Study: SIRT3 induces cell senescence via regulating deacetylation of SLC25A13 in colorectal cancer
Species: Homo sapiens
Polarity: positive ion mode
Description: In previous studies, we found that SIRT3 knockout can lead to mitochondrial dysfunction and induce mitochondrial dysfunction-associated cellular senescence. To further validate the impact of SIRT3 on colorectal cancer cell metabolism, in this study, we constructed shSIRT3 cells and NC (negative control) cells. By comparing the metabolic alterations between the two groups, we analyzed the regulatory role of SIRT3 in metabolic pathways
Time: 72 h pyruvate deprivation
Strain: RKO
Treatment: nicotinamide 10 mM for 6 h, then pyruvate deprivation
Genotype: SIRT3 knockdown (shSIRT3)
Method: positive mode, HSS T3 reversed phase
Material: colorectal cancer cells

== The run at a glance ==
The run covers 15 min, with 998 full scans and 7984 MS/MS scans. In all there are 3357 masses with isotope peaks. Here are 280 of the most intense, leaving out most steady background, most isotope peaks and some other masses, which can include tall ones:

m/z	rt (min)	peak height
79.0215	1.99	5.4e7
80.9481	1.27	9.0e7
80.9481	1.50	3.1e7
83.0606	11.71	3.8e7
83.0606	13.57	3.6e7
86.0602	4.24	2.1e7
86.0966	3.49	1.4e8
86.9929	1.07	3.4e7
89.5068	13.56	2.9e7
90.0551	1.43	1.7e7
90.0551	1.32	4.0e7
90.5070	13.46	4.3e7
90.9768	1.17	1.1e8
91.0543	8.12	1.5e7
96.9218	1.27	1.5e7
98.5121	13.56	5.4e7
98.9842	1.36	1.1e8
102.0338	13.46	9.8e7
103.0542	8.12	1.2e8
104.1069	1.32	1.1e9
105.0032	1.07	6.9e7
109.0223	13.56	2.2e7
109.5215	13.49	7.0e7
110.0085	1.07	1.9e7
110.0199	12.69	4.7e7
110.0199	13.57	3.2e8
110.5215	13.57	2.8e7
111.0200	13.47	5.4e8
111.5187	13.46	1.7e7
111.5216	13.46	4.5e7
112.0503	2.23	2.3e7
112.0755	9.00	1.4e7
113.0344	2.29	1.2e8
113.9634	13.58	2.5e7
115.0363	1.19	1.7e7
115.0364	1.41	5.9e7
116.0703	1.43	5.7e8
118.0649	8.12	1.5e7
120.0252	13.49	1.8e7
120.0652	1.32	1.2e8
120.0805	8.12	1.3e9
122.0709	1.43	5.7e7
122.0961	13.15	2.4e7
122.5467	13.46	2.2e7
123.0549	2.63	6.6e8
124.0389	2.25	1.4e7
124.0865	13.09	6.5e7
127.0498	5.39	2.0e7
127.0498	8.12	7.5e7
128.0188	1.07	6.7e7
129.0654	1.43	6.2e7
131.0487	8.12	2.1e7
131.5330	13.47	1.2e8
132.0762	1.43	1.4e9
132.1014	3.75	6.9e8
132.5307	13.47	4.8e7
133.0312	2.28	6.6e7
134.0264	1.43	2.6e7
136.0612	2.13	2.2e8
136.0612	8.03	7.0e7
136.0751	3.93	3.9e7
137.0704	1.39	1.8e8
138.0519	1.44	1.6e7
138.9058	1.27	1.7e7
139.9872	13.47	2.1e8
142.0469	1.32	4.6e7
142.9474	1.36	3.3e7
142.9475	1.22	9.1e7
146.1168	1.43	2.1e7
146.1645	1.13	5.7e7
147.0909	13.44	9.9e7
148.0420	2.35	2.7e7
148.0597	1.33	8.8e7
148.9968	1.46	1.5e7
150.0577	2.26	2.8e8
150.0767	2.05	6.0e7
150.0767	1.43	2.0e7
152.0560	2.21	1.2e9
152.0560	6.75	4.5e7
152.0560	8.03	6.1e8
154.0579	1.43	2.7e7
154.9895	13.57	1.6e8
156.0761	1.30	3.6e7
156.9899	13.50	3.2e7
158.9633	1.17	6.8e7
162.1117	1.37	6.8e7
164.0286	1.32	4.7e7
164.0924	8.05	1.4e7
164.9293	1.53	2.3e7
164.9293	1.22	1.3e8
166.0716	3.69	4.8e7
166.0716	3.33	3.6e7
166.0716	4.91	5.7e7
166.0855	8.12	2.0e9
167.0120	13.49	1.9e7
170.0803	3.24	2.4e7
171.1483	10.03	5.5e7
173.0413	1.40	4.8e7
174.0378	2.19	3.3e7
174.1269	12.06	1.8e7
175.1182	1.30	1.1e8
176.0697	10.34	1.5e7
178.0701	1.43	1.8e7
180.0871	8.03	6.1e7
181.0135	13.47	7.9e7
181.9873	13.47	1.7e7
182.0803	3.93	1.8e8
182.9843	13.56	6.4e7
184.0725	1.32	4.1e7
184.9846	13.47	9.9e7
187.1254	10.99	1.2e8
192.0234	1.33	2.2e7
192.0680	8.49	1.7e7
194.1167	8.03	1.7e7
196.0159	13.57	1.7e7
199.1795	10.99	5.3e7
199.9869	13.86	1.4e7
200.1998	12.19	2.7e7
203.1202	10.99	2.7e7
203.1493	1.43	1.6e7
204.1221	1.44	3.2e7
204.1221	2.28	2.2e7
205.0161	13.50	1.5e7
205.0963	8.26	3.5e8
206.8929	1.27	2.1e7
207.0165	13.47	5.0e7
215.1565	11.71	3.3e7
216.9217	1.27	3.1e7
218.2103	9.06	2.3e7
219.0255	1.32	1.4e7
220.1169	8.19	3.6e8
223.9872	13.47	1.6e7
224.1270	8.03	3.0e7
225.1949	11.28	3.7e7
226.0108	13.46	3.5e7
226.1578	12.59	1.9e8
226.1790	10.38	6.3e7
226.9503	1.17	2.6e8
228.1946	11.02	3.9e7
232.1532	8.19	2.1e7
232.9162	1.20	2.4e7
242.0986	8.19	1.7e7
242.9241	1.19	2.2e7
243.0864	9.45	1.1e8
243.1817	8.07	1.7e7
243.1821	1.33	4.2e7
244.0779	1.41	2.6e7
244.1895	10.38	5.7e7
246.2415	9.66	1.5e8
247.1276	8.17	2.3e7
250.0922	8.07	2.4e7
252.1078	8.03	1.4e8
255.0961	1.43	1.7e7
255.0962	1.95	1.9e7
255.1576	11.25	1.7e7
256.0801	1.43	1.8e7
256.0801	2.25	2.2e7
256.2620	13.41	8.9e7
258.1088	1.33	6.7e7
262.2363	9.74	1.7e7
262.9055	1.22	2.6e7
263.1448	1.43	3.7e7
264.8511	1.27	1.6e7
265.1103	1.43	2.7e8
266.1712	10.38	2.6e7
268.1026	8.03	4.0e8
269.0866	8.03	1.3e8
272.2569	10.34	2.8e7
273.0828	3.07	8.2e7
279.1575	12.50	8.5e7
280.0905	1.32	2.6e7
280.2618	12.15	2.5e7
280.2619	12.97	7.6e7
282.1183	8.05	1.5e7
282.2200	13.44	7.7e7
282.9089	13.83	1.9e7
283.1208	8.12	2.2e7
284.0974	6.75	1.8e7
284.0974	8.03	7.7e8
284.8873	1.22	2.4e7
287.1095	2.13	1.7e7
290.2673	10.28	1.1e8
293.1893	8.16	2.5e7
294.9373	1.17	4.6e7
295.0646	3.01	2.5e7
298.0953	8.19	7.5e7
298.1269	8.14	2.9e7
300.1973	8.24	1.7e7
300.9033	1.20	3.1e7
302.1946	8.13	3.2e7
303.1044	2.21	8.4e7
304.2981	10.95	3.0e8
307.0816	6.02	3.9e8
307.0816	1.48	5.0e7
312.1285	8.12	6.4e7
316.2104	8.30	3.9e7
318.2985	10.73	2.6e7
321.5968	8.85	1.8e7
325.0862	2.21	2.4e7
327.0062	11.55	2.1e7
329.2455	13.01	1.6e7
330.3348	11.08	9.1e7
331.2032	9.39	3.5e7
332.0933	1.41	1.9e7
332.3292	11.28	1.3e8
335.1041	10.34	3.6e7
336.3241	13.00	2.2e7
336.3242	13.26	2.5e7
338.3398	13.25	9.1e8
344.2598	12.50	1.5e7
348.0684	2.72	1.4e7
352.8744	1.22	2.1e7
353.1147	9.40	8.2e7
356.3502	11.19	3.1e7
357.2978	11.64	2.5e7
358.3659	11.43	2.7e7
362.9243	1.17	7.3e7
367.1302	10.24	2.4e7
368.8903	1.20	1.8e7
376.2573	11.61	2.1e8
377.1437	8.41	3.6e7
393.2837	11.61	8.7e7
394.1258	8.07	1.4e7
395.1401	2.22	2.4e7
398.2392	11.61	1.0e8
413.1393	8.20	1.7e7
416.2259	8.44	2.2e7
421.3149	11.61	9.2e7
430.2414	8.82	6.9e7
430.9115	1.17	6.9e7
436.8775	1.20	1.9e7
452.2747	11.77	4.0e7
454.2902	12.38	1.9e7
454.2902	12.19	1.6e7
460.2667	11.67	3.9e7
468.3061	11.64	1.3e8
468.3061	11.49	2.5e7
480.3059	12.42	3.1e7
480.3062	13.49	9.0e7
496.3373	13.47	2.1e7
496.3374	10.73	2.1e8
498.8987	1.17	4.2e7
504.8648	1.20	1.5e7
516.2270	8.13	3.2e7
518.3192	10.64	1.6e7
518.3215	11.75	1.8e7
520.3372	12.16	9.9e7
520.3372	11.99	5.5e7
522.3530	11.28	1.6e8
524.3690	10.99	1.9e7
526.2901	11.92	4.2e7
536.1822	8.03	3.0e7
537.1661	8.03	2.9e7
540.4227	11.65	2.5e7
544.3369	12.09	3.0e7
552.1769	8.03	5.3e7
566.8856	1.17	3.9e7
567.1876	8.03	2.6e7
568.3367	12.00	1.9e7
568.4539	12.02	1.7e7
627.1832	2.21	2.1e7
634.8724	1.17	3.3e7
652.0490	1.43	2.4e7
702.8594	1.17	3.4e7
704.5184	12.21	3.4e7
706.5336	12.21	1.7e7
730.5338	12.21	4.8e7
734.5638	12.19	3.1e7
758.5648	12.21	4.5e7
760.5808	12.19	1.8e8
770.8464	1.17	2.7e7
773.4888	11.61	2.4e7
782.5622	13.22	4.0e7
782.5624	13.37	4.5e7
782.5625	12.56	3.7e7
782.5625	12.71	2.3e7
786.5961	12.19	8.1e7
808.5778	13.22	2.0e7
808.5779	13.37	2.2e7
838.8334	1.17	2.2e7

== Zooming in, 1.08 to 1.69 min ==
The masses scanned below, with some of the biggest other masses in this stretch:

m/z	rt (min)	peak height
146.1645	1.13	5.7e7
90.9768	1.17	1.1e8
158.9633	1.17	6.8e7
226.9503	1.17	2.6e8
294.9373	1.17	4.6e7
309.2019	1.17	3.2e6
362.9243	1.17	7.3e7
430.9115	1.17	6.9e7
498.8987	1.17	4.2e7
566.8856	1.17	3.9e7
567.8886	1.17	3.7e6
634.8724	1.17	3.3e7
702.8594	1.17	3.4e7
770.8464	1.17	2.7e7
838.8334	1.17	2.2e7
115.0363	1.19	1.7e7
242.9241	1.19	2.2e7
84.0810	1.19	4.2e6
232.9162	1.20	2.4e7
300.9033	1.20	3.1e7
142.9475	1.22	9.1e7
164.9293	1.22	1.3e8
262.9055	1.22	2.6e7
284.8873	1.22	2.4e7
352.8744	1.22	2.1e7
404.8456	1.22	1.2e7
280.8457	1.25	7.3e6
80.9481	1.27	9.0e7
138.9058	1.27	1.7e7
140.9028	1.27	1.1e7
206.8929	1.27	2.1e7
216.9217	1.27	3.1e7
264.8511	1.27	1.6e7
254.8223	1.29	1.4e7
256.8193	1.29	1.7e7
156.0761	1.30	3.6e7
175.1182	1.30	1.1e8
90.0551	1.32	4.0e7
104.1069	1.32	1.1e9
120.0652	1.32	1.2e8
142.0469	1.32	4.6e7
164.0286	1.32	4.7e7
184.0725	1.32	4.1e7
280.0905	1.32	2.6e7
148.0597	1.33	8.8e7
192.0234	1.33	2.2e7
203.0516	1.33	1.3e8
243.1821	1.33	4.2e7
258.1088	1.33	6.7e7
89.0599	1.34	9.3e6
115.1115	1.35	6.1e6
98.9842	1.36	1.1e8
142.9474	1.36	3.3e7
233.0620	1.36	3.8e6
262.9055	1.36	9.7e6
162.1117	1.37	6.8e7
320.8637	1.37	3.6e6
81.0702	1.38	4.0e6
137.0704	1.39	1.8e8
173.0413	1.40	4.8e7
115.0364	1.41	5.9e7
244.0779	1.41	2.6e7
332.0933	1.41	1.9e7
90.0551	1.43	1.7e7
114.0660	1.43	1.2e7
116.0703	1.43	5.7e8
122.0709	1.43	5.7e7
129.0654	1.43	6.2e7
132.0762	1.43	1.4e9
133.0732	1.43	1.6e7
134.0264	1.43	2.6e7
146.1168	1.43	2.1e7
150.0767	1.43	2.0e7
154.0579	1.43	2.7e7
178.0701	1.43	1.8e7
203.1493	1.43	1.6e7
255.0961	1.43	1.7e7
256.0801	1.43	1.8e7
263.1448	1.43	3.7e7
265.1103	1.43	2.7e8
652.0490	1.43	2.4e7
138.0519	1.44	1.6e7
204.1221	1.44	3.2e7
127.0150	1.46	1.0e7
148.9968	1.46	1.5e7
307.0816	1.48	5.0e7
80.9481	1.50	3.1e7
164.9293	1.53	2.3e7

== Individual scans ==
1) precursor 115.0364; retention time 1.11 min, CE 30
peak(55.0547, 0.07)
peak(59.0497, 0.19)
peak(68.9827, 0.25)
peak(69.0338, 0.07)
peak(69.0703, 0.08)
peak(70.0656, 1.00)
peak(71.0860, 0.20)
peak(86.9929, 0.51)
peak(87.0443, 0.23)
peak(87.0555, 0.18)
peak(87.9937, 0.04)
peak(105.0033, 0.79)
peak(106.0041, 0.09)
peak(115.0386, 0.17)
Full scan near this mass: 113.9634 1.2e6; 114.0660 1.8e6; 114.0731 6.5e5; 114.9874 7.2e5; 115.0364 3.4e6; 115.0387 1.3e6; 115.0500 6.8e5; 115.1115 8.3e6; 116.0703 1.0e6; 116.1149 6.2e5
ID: Reads as magnesium adduct ion (MgC5H8Na+). (p = 0.55) The spectrum may be mixed.

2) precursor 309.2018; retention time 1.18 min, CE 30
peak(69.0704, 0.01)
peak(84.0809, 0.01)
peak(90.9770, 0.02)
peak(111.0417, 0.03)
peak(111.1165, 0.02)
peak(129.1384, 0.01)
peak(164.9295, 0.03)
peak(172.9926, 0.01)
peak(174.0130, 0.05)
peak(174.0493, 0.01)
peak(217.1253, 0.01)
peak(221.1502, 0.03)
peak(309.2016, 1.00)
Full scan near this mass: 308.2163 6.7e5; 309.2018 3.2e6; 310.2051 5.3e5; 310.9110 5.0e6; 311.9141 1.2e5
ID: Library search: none. No formula scored well. Low-mass fragments fit 129.1384 C7H17N2+, 111.1165 C8H15+, 84.0809 C5H10N+.

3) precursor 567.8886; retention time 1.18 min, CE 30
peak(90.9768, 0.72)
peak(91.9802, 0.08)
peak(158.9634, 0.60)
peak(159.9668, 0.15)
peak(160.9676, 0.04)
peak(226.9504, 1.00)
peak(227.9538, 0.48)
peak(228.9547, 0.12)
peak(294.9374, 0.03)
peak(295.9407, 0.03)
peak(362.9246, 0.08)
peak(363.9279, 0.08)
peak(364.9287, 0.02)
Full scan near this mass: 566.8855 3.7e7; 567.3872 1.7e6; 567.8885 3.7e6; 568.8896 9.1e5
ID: Reads as inorganic or metal-containing ion. (p = 0.80)

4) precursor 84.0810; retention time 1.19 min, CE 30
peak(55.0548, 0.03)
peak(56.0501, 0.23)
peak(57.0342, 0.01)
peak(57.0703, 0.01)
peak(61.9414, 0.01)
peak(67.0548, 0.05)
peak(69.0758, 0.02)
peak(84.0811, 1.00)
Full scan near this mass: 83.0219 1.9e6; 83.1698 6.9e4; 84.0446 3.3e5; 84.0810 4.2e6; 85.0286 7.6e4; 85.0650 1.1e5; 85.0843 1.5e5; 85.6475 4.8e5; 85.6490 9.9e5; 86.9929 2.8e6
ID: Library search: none. No formula scored well. Losses from the precursor: NH3 to 67.0548, C2H4 to 56.0501.

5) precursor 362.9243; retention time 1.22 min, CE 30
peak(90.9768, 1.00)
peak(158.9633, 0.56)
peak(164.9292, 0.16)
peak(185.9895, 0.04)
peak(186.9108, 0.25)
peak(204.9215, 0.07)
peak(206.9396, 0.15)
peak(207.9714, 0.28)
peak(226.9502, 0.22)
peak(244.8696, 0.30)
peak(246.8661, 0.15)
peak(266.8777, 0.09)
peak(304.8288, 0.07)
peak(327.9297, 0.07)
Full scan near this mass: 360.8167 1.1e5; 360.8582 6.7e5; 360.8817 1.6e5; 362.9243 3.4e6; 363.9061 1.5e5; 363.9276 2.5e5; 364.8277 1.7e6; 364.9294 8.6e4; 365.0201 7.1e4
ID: Reads as salt cluster ion. (p = 0.65)

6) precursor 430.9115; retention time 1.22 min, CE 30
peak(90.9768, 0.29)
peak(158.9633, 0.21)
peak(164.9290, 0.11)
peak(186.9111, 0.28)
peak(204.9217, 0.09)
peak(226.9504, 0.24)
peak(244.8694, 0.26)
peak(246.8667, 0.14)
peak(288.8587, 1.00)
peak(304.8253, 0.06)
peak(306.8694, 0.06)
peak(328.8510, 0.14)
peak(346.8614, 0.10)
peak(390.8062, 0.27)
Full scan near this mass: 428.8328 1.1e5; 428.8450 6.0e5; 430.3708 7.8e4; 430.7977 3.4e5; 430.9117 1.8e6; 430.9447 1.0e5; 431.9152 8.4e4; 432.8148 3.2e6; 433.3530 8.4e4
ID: Reads as salt cluster ion. (p = 0.80)

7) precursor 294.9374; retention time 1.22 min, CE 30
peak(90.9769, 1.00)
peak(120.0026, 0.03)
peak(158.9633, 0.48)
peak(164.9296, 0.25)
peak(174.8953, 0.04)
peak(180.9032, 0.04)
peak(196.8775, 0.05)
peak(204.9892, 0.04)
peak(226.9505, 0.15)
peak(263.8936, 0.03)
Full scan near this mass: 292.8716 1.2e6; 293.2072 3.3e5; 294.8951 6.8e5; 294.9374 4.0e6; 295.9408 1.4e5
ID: Reads as salt cluster ion. (p = 0.80)

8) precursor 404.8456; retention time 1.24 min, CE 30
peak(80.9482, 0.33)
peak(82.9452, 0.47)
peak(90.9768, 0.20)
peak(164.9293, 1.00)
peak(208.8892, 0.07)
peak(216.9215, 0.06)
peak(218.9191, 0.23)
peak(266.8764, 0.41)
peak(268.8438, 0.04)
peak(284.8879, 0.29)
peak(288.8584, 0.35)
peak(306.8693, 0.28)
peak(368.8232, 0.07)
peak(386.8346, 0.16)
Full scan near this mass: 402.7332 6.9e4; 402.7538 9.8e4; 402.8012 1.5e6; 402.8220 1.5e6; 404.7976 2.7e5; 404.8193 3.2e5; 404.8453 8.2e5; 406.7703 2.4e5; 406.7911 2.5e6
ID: Reads as inorganic or metal-containing ion. (p = 0.80)

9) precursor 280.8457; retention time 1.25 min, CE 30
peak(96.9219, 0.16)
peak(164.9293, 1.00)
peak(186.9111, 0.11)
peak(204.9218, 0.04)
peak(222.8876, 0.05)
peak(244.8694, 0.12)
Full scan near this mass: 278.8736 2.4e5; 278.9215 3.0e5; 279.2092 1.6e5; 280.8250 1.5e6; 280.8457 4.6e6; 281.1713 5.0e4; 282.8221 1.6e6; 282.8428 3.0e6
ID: Reads as inorganic or metal-containing ion. (p = 0.80)

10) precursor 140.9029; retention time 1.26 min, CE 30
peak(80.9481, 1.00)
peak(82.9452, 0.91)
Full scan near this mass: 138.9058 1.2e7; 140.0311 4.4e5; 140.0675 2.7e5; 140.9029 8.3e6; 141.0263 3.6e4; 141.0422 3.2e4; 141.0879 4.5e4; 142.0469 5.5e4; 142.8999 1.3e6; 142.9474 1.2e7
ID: Best ion formula, uncertain: CHCl3Na+. Much of the strong signal is not assigned to this ion.

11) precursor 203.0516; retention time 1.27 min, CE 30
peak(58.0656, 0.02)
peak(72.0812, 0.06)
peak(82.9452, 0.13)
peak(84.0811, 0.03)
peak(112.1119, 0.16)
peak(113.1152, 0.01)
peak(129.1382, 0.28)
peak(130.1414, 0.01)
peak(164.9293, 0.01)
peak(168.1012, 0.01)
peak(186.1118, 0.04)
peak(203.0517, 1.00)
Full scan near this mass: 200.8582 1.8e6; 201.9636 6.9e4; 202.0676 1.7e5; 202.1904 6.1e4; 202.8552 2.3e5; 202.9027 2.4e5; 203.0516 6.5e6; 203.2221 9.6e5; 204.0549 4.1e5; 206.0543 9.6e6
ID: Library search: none. No formula scored well.

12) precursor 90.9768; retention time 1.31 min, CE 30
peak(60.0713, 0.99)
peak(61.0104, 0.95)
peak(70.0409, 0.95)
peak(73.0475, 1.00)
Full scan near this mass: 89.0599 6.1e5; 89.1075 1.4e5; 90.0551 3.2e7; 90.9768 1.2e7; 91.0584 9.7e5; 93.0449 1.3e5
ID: Reads as salt cluster ion. A better scan would help confirm this. (p = 0.93)

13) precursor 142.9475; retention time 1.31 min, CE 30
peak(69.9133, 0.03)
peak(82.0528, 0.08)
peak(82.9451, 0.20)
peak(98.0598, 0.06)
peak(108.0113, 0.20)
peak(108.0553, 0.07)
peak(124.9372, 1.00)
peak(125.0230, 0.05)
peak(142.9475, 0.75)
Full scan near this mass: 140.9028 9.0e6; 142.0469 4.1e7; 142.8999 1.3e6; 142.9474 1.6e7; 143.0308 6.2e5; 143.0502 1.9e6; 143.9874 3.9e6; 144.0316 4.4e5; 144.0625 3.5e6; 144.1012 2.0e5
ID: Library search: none. No formula scored well. Losses from the precursor: H2O to 124.9372.

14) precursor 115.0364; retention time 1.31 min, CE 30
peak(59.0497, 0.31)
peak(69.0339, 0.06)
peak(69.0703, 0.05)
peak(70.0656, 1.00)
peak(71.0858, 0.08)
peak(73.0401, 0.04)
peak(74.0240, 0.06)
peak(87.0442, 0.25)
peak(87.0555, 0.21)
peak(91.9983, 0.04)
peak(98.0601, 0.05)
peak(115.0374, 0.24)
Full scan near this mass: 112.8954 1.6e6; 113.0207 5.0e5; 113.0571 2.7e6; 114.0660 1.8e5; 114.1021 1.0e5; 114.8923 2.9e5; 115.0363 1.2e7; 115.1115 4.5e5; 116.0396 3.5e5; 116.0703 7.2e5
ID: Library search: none. No formula scored well. Low-mass fragments fit 74.0240 C2H4NO2+.

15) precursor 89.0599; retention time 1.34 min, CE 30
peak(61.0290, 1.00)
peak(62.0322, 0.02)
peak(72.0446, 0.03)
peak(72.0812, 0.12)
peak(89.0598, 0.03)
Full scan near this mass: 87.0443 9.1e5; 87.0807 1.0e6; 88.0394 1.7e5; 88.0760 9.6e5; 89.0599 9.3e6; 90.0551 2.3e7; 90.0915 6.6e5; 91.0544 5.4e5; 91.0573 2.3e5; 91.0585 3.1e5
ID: Ion C4H9O2+, likely [M+H]+ of C4H8O2; structure open. (p = 0.75).
Chance of each structure for C4H8O2 [M+H]+: Ethyl acetate, CCOC(C)=O, p=41% | 2-methoxy-3-methyloxirane, COC1OC1C, p=5% | 2-methyloxetan-2-ol, CC1(O)CCO1, p=4% | none of these, p=50%
Annotated peaks: 61.0290 C2H5O2+ | 89.0598 precursor

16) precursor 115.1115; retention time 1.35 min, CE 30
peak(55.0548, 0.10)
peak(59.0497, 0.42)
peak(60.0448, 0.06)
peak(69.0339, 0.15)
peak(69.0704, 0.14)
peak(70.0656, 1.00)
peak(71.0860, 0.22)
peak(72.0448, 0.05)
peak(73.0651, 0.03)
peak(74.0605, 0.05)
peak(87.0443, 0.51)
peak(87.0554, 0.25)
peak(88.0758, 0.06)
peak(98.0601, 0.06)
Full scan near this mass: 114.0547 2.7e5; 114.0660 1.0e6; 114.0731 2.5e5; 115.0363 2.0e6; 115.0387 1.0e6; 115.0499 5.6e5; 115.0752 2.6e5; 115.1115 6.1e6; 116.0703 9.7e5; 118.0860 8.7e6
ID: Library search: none. No formula scored well. Losses from the precursor: C2H6O to 69.0704, C4H8 to 59.0497. Low-mass fragments fit 71.0860 C5H11+, 70.0656 C4H8N+, 69.0704 C5H9+.

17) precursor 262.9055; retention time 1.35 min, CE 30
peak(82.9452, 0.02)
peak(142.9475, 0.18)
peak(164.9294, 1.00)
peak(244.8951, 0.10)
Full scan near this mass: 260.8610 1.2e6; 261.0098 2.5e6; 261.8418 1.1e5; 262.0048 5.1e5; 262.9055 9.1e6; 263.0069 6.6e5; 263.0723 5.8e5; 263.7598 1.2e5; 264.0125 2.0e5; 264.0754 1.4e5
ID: Reads as inorganic or metal-containing ion. (p = 0.80)

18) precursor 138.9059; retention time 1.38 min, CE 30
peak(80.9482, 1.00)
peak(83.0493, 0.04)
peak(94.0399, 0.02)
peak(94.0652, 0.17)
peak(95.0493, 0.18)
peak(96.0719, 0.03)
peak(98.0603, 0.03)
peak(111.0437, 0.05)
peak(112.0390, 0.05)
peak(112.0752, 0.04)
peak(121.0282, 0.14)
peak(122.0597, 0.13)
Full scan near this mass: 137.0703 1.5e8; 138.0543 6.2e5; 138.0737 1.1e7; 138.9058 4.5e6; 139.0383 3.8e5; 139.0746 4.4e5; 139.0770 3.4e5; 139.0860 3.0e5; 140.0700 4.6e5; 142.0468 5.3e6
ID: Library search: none. No formula scored well.

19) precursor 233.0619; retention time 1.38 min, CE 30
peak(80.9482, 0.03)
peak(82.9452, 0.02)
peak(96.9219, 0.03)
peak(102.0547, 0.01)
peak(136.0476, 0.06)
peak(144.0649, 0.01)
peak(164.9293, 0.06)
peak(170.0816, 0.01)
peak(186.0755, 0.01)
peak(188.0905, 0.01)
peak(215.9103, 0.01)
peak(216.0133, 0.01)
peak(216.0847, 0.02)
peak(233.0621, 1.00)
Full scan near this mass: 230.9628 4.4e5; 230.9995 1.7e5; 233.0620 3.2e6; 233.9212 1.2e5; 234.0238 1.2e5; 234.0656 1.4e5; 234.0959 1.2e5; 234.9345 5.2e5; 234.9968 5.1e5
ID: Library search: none. No formula scored well.

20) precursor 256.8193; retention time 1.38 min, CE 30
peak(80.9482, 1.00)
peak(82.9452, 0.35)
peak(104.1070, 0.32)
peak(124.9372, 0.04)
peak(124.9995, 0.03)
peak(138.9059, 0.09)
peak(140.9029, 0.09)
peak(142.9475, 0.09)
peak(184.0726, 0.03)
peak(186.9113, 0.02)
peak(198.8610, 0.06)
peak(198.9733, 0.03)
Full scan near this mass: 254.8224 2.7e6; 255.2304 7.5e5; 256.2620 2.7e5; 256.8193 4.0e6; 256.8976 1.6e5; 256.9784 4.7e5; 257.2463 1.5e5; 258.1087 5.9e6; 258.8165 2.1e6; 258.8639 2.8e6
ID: Reads as inorganic or metal-containing ion. (p = 0.80)

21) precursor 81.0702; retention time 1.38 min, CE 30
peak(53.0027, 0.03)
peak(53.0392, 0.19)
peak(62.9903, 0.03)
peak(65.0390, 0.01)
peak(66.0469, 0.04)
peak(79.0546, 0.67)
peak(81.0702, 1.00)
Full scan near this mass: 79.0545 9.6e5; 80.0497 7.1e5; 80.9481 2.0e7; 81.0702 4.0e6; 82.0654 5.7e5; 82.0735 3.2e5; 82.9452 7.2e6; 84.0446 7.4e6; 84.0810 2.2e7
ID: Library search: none. No formula scored well. Low-mass fragments fit 79.0546 C6H7+. The spectrum may be mixed.

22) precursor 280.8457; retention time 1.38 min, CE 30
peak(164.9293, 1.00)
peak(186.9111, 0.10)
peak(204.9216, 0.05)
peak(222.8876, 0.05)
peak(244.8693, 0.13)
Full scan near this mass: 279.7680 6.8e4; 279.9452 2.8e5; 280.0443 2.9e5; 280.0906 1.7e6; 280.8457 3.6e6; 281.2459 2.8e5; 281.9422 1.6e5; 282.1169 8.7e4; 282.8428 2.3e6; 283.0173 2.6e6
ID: Reads as inorganic or metal-containing ion. (p = 0.80)

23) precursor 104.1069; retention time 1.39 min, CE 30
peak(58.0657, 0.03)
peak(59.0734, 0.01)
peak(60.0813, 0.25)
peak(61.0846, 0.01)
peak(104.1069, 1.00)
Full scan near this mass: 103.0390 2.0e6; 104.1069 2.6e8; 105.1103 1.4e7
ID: Tentatively Choline, C[N+](C)(C)CCO (C5H14NO, [M]+). (p = 0.69). Class: Organonitrogen compounds.
Chance of each structure for C5H14NO [M]+: Choline, C[N+](C)(C)CCO, p=69% | none of these, p=31%
Annotated peaks: 58.0657 C3H8N+ | 60.0813 C3H10N+ | 104.1069 precursor

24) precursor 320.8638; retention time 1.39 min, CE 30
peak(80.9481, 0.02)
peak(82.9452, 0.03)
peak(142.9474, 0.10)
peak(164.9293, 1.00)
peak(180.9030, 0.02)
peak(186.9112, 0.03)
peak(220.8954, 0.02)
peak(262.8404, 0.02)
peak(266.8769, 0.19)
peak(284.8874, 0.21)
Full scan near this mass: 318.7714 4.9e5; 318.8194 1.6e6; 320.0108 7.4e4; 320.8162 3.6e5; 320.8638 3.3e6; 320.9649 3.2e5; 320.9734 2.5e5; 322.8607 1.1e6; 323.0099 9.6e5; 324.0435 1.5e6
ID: Reads as inorganic or metal-containing ion. (p = 0.80)

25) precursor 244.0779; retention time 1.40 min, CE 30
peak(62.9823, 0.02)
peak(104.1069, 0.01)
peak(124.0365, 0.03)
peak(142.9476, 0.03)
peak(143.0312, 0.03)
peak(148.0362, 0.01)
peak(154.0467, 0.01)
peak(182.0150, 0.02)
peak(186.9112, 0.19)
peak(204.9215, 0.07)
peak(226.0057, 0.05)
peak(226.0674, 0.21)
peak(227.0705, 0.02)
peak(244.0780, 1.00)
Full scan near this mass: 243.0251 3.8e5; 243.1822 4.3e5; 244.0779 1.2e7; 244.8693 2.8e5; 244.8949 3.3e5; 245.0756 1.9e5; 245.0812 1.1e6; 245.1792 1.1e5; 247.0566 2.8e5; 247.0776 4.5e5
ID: Ion C8H15NNaO6+, likely [M+Na]+ of C8H15NO6; structure open.

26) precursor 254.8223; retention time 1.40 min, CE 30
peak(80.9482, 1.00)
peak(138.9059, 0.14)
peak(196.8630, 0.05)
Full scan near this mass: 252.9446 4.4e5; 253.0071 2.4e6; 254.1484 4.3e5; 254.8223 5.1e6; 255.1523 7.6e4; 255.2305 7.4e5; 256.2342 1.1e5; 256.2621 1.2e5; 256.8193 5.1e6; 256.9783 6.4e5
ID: Reads as inorganic or metal-containing ion. (p = 0.80)

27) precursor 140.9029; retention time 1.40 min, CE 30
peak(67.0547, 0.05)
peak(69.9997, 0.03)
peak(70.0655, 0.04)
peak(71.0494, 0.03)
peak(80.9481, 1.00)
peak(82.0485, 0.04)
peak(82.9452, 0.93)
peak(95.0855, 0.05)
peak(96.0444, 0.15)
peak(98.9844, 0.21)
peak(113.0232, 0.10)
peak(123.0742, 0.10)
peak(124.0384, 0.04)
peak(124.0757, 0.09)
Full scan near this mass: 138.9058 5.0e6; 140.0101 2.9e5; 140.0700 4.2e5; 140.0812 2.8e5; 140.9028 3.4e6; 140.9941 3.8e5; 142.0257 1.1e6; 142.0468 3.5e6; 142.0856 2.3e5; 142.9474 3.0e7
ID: Best ion formula, uncertain: CHCl3Na+.

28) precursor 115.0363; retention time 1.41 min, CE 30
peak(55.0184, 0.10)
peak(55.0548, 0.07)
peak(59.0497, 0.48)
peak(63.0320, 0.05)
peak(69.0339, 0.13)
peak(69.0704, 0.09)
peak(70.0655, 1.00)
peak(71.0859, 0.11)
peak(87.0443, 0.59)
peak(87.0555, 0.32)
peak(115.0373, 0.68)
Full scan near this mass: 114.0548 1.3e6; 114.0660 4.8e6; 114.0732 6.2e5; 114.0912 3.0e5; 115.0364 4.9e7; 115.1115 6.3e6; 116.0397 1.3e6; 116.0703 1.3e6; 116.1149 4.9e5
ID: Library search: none. No formula scored well.

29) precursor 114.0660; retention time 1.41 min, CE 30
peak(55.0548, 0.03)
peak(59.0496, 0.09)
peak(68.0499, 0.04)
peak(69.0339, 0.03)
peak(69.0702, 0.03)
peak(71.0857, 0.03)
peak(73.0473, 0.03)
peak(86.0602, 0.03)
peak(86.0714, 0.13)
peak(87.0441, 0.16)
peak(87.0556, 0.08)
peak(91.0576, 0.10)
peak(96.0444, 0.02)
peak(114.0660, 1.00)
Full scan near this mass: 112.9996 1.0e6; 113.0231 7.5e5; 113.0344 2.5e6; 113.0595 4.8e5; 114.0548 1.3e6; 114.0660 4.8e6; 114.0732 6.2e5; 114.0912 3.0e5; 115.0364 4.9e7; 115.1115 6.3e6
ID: The ion is C4H8N3O+. This ion alone may not settle the call.

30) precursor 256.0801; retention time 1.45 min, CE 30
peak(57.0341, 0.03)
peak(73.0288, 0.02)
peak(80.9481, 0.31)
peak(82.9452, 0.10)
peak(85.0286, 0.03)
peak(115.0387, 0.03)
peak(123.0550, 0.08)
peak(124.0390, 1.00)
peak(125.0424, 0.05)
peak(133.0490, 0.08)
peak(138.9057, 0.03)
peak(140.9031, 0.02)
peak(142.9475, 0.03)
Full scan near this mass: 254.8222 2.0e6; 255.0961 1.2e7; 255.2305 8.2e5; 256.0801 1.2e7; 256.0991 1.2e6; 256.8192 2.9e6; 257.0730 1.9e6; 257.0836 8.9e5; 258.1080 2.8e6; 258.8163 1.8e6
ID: Ion C11H14NO6+, likely [M+H]+ of C11H13NO6; structure open. (p = 0.81).
Chance of each structure for C11H13NO6 [M+H]+: ribosylnicotinic acid, O=C([O-])c1ccc[n+](C2OC(CO)C(O)C2O)c1, p=32% | O=Cc1ccc(=O)n(C2OC(CO)C(O)C2O)c1, p=6% | O=C([O-])c1ccc[n+](C2OCC(O)C(O)C2O)c1, p=5% | none of these, p=57%
Annotated peaks: 124.0390 C6H6NO2+ | 133.0490 C5H9O4+

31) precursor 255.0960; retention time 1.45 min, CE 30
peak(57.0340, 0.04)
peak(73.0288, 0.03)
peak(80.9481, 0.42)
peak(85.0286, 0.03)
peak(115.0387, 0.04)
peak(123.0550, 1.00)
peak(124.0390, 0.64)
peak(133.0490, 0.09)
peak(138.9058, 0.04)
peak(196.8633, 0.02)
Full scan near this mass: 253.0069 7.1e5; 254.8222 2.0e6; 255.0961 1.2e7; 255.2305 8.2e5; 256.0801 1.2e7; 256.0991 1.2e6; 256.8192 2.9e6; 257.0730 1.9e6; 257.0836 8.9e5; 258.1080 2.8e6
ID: Tentatively Nicotinamide riboside, NC(=O)c1ccc[n+](C2OC(CO)C(O)C2O)c1 (C11H15N2O5, [M]+). (p = 0.69).
Chance of each structure: Nicotinamide riboside, NC(=O)c1ccc[n+](C2OC(CO)C(O)C2O)c1 as [M]+, p=69% | NC(=O)c1ccc[n+](C2(CO)OCC(O)C2O)c1 as [M]+, p=10% | O=C(NC1OC(CO)C(O)C1O)c1ccccn1 as [M+H]+, p=7% | none of these, p=14%
Annotated peaks: 57.0340 C3H5O+ | 115.0387 C5H7O3+ | 123.0550 C6H7N2O+ | 124.0390 C6H6NO2+ | 133.0490 C5H9O4+

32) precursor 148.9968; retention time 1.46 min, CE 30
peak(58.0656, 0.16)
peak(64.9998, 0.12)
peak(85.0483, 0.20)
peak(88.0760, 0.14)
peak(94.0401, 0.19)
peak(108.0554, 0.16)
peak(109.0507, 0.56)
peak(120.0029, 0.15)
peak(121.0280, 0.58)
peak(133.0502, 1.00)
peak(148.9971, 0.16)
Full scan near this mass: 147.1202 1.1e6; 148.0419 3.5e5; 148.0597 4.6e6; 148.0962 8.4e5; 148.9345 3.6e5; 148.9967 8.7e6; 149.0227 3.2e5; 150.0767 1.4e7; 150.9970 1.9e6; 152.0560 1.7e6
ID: The ion is C2H7NaO4P+. This ion alone may not settle the call.

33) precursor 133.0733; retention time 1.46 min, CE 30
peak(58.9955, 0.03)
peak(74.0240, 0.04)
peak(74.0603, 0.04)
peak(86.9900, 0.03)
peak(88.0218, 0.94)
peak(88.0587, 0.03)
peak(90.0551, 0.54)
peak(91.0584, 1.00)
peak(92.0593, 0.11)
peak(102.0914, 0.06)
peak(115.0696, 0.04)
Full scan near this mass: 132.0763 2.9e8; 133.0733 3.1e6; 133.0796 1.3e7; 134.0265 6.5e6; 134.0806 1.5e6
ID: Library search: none. No formula scored well. Low-mass fragments fit 90.0551 C3H8NO2+. The spectrum may be mixed.

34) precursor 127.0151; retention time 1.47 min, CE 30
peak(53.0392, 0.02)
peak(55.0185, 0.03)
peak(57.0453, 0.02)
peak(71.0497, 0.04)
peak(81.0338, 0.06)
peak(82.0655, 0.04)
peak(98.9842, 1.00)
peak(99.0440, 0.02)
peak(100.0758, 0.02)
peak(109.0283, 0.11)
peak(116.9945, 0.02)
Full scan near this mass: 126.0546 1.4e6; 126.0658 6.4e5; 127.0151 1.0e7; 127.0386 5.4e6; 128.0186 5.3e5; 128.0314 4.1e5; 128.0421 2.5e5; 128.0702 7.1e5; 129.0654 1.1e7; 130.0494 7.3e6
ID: Best ion formula, uncertain: C4H8KO2+. This ion alone may not settle the call. (p = 0.88).
Annotated peaks: 71.0497 C4H7O+ | 98.9842 C2H4KO2+

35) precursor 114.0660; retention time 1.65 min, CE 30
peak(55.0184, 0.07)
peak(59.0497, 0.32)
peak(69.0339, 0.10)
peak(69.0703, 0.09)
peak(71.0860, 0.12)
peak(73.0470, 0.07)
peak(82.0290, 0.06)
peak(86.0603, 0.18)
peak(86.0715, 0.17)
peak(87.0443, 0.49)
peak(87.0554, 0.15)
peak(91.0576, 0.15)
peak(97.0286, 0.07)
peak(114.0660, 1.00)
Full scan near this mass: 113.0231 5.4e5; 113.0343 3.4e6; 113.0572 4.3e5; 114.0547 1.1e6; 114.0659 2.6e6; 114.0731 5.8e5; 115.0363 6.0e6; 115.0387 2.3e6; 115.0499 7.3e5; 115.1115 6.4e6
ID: Best ion formula, uncertain: C4H8N3O+. A better scan would help confirm this.

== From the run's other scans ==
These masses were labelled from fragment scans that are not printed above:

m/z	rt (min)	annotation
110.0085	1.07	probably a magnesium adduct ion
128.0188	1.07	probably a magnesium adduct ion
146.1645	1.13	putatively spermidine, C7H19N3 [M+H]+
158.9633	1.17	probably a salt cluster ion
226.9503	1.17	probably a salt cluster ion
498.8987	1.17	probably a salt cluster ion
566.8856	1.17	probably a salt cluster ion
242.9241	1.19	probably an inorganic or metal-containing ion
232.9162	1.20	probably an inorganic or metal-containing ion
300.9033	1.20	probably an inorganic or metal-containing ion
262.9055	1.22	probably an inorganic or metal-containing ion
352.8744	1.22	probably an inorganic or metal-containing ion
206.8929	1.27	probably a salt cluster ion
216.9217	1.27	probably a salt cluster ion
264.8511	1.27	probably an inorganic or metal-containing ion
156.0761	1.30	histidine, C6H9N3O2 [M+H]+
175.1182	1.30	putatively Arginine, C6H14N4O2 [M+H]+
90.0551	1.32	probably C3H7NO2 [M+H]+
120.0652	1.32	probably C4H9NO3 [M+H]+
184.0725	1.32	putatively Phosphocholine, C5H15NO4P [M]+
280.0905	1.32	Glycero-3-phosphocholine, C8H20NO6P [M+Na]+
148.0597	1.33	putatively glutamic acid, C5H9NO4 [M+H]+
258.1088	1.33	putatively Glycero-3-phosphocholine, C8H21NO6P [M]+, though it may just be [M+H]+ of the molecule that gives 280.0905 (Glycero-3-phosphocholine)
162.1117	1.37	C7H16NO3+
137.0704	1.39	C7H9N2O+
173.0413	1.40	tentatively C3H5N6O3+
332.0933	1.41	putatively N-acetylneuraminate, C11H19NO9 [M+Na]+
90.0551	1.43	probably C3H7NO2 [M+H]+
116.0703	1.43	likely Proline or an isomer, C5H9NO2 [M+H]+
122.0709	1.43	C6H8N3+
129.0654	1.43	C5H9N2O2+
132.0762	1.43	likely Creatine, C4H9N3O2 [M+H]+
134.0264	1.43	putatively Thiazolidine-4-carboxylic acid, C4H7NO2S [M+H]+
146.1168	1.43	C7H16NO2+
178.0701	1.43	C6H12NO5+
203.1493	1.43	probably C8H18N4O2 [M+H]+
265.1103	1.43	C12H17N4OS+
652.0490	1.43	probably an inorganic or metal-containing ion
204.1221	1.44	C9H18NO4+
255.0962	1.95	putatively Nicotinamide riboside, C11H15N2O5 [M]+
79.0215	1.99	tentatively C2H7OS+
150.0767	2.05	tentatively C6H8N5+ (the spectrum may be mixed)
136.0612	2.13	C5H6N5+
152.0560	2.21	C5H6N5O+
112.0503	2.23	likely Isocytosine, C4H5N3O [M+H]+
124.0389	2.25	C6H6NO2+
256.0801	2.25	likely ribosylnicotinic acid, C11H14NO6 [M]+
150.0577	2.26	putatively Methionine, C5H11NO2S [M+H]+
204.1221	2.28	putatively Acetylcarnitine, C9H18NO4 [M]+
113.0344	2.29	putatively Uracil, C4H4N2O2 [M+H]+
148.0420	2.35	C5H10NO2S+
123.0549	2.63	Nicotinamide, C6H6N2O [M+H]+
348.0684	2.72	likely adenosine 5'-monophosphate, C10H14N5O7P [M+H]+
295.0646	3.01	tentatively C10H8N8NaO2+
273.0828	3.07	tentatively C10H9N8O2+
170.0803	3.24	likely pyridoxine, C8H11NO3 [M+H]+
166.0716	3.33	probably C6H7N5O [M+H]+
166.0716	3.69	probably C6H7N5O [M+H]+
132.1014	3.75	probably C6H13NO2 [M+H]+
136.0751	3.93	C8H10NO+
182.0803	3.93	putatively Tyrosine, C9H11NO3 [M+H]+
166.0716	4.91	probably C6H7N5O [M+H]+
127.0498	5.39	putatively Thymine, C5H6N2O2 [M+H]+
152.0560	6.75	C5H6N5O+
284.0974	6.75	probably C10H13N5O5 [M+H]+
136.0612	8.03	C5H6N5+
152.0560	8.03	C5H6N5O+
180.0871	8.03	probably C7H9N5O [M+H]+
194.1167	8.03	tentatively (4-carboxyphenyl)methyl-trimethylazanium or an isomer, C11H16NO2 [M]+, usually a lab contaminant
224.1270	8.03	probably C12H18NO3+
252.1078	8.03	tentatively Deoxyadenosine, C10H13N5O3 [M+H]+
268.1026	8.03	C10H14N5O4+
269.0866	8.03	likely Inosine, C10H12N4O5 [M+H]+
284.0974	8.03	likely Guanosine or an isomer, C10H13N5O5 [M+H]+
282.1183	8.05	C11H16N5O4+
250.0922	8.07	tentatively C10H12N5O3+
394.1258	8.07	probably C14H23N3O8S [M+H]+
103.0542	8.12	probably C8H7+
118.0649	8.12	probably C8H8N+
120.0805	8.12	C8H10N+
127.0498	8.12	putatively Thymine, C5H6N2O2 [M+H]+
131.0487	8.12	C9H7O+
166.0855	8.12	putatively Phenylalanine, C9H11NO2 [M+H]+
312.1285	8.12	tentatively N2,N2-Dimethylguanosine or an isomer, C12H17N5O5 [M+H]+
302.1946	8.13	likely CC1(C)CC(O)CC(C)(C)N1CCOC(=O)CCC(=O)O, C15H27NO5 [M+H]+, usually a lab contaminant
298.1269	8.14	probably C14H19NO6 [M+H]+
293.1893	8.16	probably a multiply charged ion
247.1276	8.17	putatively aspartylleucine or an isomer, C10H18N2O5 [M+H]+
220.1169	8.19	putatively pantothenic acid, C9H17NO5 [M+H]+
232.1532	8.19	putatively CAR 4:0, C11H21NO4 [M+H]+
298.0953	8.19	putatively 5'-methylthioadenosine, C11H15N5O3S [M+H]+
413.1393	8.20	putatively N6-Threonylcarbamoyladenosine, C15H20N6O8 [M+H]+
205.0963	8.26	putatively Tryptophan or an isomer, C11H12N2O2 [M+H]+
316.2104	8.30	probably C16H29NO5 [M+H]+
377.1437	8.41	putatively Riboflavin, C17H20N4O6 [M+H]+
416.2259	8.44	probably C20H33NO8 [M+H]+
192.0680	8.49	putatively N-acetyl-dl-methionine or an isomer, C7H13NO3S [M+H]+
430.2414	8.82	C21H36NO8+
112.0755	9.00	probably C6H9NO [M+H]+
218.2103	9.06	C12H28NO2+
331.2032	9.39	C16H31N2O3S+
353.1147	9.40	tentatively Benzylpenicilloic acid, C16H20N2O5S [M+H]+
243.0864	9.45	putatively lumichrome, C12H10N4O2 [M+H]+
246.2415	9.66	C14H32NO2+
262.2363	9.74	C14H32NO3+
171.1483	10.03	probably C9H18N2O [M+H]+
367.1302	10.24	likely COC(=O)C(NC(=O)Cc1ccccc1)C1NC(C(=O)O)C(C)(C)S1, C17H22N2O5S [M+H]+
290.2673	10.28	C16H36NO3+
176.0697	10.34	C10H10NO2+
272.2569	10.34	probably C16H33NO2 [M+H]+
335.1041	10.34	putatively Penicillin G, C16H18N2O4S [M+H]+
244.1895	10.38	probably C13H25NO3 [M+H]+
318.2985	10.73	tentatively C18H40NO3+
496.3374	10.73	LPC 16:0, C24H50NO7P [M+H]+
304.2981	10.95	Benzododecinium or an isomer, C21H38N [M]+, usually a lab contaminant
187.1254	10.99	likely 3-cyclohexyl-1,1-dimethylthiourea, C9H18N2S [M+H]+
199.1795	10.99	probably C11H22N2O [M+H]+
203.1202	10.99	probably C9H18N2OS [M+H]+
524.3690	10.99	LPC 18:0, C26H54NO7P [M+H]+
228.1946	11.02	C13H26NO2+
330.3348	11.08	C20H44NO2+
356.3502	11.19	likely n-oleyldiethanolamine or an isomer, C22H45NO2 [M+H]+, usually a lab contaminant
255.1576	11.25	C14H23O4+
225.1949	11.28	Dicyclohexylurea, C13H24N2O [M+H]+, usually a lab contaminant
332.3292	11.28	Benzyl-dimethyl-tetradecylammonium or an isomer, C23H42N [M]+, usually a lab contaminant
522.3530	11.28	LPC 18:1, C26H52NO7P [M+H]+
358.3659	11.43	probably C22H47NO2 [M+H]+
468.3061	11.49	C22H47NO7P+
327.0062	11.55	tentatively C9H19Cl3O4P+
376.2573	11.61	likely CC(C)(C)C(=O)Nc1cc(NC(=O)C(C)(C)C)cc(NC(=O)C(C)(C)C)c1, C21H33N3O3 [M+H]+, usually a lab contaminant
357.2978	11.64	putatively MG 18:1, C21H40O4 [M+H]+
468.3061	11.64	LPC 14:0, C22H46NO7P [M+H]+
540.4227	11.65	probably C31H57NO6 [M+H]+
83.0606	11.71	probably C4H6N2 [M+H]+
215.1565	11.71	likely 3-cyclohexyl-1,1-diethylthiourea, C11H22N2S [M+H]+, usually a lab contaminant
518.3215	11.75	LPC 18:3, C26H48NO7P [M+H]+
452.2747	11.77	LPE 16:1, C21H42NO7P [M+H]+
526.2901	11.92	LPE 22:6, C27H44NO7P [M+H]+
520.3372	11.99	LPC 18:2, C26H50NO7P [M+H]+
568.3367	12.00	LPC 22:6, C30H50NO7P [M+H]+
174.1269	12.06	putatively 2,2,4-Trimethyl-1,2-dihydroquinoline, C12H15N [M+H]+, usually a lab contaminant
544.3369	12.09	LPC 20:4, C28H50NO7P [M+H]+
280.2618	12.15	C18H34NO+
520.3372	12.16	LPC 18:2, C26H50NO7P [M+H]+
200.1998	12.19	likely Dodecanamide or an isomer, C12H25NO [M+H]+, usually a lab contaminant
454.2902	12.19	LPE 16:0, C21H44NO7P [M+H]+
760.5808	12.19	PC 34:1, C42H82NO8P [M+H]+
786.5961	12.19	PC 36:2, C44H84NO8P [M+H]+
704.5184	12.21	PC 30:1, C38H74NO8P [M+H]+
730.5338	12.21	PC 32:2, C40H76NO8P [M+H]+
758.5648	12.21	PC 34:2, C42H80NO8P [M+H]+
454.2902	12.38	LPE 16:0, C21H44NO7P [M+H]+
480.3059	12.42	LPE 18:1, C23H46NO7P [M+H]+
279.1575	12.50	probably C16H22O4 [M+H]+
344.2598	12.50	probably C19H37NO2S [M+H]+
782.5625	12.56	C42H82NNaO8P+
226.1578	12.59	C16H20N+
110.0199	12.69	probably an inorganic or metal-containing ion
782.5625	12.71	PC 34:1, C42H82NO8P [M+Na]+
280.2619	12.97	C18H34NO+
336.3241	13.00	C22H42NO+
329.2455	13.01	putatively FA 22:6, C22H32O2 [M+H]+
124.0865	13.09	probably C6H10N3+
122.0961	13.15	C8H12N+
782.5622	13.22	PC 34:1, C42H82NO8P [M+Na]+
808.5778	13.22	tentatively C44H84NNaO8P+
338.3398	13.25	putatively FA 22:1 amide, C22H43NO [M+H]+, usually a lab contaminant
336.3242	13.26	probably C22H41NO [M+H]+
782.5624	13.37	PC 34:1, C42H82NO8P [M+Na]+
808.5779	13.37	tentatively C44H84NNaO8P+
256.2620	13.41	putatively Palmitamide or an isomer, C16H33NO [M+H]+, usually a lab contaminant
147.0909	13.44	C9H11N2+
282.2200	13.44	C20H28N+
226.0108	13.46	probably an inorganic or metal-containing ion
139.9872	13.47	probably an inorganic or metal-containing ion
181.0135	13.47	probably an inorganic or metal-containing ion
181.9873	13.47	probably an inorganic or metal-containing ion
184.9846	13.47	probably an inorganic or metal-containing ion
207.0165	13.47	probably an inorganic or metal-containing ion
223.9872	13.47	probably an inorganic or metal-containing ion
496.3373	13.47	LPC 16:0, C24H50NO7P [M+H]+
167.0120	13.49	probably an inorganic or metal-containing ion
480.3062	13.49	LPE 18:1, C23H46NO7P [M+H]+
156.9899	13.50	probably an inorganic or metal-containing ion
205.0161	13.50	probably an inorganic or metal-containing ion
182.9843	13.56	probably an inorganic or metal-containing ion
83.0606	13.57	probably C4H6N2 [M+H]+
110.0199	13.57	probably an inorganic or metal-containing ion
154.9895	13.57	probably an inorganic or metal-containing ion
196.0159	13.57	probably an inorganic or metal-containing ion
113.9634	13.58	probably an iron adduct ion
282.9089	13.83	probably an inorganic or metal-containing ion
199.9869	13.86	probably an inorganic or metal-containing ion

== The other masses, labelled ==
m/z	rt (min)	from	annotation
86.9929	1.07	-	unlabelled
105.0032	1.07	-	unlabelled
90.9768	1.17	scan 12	probably a salt cluster ion
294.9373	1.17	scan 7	probably a salt cluster ion
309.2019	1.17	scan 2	unlabelled
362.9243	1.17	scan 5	probably a salt cluster ion
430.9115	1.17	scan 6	probably a salt cluster ion
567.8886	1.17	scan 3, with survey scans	probably an isotope peak of 566.8856
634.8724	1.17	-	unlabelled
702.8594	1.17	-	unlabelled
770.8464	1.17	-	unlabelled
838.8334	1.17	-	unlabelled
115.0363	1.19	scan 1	probably a magnesium adduct ion
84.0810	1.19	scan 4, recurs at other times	unlabelled (perhaps background, or a peak's tail)
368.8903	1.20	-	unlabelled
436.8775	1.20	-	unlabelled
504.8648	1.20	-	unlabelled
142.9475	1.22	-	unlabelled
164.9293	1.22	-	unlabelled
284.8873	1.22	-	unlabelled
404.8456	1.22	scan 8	probably an inorganic or metal-containing ion
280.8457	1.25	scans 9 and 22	probably an inorganic or metal-containing ion
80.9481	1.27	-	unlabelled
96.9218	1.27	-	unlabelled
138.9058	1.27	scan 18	unlabelled
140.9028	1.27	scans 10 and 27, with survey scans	probably an isotope peak of 138.9058, and not the ion that its scan alone suggests
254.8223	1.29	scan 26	probably an inorganic or metal-containing ion
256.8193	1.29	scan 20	probably an inorganic or metal-containing ion
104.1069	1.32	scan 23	tentatively Choline, C5H14NO [M]+
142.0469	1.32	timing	probably [M+Na]+ of the molecule that gives 120.0652 (C4H9NO3)
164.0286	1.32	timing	probably [M+2Na-H]+ of the molecule that gives 120.0652 (C4H9NO3)
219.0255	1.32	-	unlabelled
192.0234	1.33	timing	probably [M+2Na-H]+ of the molecule that gives 148.0597 (putatively glutamic acid)
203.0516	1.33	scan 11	unlabelled
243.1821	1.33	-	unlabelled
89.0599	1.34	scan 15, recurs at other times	probably C4H8O2 [M+H]+ (perhaps background, or a peak's tail)
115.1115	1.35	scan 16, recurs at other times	unlabelled (perhaps background, or a peak's tail)
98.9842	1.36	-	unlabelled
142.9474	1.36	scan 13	unlabelled
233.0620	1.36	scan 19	unlabelled
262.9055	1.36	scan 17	probably an inorganic or metal-containing ion
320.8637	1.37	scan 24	probably an inorganic or metal-containing ion
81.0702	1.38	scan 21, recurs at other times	unlabelled (perhaps background, or a peak's tail)
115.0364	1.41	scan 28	unlabelled
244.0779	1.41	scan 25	probably C8H15NO6 [M+Na]+
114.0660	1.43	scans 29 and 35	probably C4H8N3O+
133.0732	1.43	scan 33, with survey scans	probably an isotope peak of 132.0762
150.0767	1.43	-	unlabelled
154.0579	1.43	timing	probably [M+Na]+ of the molecule that gives 132.0762 (likely Creatine)
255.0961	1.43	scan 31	tentatively Nicotinamide riboside, C11H15N2O5 [M]+
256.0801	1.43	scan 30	probably C11H13NO6 [M+H]+
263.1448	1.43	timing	probably [2M+H]+ of the molecule that gives 132.0762 (likely Creatine)
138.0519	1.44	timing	probably [M+Na]+ of the molecule that gives 116.0703 (likely Proline or an isomer)
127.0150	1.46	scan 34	tentatively C4H8KO2+
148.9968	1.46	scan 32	probably C2H7NaO4P+
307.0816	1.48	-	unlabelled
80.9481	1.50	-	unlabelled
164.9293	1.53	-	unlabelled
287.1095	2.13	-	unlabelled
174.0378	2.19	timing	probably [M+Na]+ of the molecule that gives 152.0560 (C5H5N5O)
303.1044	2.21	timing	probably [2M+H]+ of the molecule that gives 152.0560 (C5H5N5O)
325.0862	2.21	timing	probably [2M+Na]+ of the molecule that gives 152.0560 (C5H5N5O)
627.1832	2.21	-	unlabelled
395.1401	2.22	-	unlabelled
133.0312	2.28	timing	probably [M+H-NH3]+ of the molecule that gives 150.0577 (putatively Methionine)
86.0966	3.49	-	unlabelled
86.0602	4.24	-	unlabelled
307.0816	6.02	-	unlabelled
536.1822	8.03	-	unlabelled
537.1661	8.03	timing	probably [2M+H]+ of the molecule that gives 269.0866 (likely Inosine)
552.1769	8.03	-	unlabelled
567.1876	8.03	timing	probably [2M+H]+ of the molecule that gives 284.0974 (likely Guanosine or an isomer)
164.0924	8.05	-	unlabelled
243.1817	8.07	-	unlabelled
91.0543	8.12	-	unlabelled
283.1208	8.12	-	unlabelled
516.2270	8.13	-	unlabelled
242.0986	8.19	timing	probably [M+Na]+ of the molecule that gives 220.1169 (putatively pantothenic acid)
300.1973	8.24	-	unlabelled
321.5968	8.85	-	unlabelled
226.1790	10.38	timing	probably [M+H-H2O]+ of the molecule that gives 244.1895 (C13H25NO3)
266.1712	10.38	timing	probably [M+Na]+ of the molecule that gives 244.1895 (C13H25NO3)
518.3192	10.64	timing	probably [M+Na]+ of the molecule that gives 496.3374 (LPC 16:0)
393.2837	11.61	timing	probably [M+NH4]+ of the molecule that gives 376.2573 (C21H33N3O3), usually a lab contaminant
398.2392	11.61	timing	probably [M+Na]+ of the molecule that gives 376.2573 (C21H33N3O3), usually a lab contaminant
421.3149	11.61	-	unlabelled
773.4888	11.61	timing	probably [2M+Na]+ of the molecule that gives 376.2573 (C21H33N3O3), usually a lab contaminant
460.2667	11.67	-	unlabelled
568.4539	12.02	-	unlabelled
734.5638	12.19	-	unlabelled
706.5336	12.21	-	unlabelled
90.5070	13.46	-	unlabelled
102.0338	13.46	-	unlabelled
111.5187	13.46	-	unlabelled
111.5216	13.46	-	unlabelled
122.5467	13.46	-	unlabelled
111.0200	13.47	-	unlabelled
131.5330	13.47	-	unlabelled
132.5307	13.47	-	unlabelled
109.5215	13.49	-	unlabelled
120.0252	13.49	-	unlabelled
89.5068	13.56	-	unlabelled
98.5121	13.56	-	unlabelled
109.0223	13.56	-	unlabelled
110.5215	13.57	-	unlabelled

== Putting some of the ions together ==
- At 1.32 min, 3 masses probably come from one molecule, C4H9NO3: 120.0652 [M+H]+, 142.0469 [M+Na]+ and 164.0286 [M+2Na-H]+.
- At 1.33 min, 2 masses probably come from one molecule, putatively glutamic acid (C5H9NO4): 148.0597 [M+H]+ and 192.0234 [M+2Na-H]+.
- At 1.43 min, 3 masses probably come from one molecule, likely Creatine (C4H9N3O2): 132.0762 [M+H]+, 154.0579 [M+Na]+ and 263.1448 [2M+H]+.
- At 1.43 min, 2 masses probably come from one molecule, likely Proline or an isomer (C5H9NO2): 116.0703 [M+H]+ and 138.0519 [M+Na]+.
- At 2.21 min, 4 masses probably come from one molecule, C5H5N5O: 152.0560 [M+H]+, 174.0378 [M+Na]+, 303.1044 [2M+H]+ and 325.0862 [2M+Na]+.
- At 2.26 min, 2 masses probably come from one molecule, putatively Methionine (C5H11NO2S): 150.0577 [M+H]+ and 133.0312 [M+H-NH3]+.
- At 8.03 min, 2 masses probably come from one molecule, likely Guanosine or an isomer (C10H13N5O5): 284.0974 [M+H]+ and 567.1876 [2M+H]+.
- At 8.03 min, 2 masses probably come from one molecule, likely Inosine (C10H12N4O5): 269.0866 [M+H]+ and 537.1661 [2M+H]+.
- At 8.19 min, 2 masses probably come from one molecule, putatively pantothenic acid (C9H17NO5): 220.1169 [M+H]+ and 242.0986 [M+Na]+.
- At 10.38 min, 3 masses probably come from one molecule, C13H25NO3: 244.1895 [M+H]+, 266.1712 [M+Na]+ and 226.1790 [M+H-H2O]+.
- At 10.73 min, 2 masses probably come from one molecule, LPC 16:0 (C24H50NO7P): 496.3374 [M+H]+ and 518.3192 [M+Na]+.
- At 11.61 min, 4 masses probably come from one molecule, likely CC(C)(C)C(=O)Nc1cc(NC(=O)C(C)(C)C)cc(NC(=O)C(C)(C)C)c1 (C21H33N3O3), usually a lab contaminant: 376.2573 [M+H]+, 398.2392 [M+Na]+, 393.2837 [M+NH4]+ and 773.4888 [2M+Na]+.